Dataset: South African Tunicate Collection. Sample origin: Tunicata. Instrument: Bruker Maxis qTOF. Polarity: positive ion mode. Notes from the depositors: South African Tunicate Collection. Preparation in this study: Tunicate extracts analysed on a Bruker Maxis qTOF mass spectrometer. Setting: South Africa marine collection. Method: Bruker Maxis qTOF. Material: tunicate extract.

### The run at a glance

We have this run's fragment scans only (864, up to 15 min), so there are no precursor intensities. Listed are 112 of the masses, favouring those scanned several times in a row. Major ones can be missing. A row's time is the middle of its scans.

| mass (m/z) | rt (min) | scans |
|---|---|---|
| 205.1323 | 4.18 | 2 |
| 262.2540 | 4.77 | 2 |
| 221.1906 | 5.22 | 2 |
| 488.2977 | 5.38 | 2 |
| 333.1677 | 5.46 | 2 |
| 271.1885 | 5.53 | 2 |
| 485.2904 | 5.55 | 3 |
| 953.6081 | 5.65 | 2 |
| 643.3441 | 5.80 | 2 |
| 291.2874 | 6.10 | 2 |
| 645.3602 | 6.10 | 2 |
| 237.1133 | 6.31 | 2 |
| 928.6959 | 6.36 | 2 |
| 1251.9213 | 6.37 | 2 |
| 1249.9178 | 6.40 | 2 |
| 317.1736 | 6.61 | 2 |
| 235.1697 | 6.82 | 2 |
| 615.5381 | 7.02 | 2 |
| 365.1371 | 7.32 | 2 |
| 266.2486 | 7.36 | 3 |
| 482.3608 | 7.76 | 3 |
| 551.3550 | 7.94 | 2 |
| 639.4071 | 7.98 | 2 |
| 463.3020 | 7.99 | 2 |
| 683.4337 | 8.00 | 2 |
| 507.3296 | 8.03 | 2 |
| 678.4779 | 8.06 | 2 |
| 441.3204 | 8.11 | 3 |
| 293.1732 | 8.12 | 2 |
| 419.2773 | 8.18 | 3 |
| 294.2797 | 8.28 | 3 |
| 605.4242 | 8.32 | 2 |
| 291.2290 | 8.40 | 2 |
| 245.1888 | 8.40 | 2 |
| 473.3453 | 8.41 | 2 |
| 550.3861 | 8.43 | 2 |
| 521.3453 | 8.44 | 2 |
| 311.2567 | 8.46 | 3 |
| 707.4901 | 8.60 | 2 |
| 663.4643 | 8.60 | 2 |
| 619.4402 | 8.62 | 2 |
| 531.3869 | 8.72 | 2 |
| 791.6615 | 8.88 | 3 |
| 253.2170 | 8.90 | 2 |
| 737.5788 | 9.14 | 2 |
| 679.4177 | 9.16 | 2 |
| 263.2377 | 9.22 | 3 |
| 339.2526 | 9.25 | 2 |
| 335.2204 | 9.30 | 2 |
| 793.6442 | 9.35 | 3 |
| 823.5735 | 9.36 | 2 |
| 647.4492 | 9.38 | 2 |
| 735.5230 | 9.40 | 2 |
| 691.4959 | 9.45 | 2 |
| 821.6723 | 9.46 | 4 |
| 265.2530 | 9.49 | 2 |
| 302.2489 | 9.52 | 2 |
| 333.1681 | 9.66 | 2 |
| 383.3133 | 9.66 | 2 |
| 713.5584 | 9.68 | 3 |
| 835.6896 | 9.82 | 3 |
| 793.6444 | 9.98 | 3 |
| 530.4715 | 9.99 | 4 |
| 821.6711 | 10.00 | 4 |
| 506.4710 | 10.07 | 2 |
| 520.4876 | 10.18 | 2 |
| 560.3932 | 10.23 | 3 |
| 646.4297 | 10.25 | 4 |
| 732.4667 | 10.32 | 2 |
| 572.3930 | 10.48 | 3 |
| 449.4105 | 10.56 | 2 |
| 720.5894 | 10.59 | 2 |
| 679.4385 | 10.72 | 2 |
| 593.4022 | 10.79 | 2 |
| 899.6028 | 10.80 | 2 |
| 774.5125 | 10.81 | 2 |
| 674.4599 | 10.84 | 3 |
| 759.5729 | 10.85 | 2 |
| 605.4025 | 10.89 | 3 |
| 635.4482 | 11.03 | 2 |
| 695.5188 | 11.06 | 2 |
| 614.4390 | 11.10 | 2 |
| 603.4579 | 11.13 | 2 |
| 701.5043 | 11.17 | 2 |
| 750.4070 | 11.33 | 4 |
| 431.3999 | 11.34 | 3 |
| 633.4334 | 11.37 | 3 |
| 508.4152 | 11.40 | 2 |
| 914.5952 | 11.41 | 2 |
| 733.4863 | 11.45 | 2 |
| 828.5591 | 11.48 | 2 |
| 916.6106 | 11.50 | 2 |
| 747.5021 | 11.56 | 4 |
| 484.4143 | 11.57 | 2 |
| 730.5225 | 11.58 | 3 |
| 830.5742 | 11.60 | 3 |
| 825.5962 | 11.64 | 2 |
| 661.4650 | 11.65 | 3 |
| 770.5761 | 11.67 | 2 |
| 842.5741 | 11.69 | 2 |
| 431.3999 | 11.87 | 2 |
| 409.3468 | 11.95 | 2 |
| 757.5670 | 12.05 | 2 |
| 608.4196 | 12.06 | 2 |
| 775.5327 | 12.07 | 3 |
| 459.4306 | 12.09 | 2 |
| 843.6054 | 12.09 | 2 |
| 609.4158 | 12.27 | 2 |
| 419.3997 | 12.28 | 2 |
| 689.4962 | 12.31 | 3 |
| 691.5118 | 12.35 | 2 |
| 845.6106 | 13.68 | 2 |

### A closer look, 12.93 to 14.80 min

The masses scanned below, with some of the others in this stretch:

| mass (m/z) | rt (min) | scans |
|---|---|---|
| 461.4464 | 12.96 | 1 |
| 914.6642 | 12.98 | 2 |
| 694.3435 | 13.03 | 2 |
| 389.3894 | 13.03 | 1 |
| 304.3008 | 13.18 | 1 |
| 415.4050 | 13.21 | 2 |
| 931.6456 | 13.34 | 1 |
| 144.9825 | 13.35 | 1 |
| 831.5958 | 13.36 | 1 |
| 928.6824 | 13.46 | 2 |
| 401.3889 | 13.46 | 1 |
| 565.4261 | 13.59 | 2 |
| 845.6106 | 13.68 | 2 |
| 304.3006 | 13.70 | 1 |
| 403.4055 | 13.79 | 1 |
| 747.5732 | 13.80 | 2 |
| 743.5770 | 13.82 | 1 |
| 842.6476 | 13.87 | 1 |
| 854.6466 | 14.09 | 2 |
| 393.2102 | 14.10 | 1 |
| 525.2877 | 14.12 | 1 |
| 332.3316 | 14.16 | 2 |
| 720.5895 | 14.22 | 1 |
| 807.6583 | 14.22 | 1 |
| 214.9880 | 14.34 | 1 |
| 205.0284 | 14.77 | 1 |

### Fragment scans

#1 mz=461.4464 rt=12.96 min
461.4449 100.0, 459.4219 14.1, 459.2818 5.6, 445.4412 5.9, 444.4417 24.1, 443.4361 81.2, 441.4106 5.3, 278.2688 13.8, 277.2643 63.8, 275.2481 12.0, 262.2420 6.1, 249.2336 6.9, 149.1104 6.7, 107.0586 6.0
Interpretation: Precursor loses H2O to 443.4361. Tentative formulas, best first: C30H57N2O+ 0.91. If right, neutral C30H56N2O, [M+H]+. If C30H57N2O+: fragments: 443.4361 C30H55N2+, 277.2643 C18H33N2+, 275.2481 C18H31N2+, 249.2336 C16H29N2+. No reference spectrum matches.

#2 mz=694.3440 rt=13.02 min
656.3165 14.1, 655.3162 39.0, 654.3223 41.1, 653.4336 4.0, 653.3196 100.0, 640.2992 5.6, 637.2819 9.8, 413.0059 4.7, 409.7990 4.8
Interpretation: Tentative formulas, best first: C35H52NO13+ 0.14. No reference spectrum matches.

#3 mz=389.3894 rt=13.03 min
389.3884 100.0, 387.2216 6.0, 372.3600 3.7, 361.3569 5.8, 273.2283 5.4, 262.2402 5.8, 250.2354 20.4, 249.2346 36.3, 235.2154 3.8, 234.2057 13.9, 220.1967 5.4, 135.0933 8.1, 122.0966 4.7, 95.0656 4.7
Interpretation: Best ion formula, uncertain: C26H49N2+.

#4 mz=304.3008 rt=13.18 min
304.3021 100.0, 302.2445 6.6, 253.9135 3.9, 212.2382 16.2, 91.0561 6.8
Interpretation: The ion is C21H38N+.

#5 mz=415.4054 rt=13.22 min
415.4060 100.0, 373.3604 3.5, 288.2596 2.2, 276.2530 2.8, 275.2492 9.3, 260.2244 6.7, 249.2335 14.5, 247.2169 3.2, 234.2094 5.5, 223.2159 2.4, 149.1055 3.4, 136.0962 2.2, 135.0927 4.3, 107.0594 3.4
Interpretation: Precursor loses C3H6 to 373.3604. Tentative formulas, best first: C28H51N2+ 0.89. If right, neutral C28H50N2, [M+H]+. If C28H51N2+: fragments: 373.3604 C25H45N2+, 275.2492 C18H31N2+, 249.2335 C16H29N2+, 247.2169 C16H27N2+, 223.2159 C14H27N2+, 135.0927 C8H11N2+, 107.0594 C6H7N2+. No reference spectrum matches.

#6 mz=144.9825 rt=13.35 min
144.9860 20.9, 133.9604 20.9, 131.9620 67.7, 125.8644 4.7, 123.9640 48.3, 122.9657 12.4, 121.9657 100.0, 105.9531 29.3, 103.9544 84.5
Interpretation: Likely inorganic or metal-containing ion.

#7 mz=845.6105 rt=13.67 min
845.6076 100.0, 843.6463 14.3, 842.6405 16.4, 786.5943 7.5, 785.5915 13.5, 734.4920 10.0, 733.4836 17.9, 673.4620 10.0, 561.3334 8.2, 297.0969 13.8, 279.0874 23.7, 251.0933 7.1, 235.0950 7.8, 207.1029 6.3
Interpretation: Precursor loses C2H4O2 to 785.5915. No formula scored well. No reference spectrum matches.

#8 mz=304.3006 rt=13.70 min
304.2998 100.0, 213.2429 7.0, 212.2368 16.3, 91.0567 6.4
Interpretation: The ion is C21H38N+. This scan alone may not settle the call.
Peak assignments:
212.2368 C14H30N+ (loss of C7H8)
304.2998 C21H38N+ precursor

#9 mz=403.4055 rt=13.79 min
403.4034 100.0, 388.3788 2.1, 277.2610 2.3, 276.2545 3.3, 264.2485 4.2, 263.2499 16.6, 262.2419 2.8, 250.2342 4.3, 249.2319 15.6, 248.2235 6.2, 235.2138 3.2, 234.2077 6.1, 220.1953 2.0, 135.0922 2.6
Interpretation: Tentative formulas, best first: C27H51N2+ 0.68. If right, neutral C27H50N2, [M+H]+. If C27H51N2+: fragment formulas: 263.2499 C17H31N2+, 249.2319 C16H29N2+, 135.0922 C8H11N2+. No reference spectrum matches.

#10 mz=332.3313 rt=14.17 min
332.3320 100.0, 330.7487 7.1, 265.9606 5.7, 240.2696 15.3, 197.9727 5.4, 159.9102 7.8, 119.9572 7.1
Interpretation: Tentatively Benzyl-dimethyl-tetradecylammonium, CCCCCCCCCCCCCC[N+](C)(C)Cc1ccccc1 or a related isomer (C23H42N, [M]+).

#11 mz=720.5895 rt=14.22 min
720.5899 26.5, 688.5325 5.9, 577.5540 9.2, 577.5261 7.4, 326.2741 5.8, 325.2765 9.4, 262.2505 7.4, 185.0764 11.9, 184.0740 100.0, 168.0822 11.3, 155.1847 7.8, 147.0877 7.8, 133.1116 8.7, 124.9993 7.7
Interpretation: Level 3: PC O-32:0 | C40H82NO7P | [M+H]+.
Peak assignments:
124.9993 C2H6O4P+
168.0822 C12H10N+
184.0740 C5H15NO4P+
577.5540 C38H73O3+
720.5899 C40H83NO7P+ precursor

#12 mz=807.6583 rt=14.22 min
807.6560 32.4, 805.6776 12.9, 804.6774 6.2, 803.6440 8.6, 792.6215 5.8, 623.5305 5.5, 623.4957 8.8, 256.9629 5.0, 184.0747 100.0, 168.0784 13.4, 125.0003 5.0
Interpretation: Likely formula C44H88NO8P ([M+NH4]+, ion C44H92N2O8P+).
Peak assignments:
125.0003 C2H6O4P+
168.0784 C5H15NO3P+
807.6560 C44H92N2O8P+ precursor

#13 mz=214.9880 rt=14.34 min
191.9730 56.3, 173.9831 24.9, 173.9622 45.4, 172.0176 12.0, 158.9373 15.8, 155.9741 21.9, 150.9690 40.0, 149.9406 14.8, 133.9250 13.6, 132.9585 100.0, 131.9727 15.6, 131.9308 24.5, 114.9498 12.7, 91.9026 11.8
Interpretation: Likely inorganic or metal-containing ion.

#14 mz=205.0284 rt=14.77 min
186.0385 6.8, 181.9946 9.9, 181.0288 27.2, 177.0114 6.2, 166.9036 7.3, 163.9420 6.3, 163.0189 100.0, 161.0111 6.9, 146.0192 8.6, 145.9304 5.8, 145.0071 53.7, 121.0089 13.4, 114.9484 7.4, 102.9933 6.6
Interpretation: Precursor loses C2H2O to 163.0189, C2H4O2 to 145.0071. No formula scored well. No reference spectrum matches.

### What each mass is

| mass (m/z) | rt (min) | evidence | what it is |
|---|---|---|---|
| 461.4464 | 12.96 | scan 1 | unlabelled |
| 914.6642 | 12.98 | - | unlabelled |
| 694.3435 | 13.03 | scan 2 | unlabelled |
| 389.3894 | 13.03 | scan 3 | tentatively C26H49N2+ |
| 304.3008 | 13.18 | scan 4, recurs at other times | probably C21H38N+ (perhaps background, or a peak's tail) |
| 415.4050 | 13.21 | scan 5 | unlabelled |
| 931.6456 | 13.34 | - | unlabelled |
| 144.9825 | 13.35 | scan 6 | probably an inorganic or metal-containing ion |
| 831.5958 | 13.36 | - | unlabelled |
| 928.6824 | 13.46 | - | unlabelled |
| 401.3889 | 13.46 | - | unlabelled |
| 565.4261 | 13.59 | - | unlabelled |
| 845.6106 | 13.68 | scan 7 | unlabelled |
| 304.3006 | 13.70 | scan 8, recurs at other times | probably C21H38N+ (perhaps background, or a peak's tail) |
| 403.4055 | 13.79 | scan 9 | unlabelled |
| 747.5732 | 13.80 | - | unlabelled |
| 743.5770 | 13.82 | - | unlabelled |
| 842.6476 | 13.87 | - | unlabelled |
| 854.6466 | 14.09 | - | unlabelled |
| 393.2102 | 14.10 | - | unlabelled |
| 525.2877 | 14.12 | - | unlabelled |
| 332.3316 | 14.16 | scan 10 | tentatively Benzyl-dimethyl-tetradecylammonium or an isomer, C23H42N [M]+, usually a lab contaminant |
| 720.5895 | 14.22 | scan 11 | PC O-32:0, C40H82NO7P [M+H]+ |
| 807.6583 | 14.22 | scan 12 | probably C44H88NO8P [M+NH4]+ |
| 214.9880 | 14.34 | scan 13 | probably an inorganic or metal-containing ion |
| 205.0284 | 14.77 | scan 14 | unlabelled |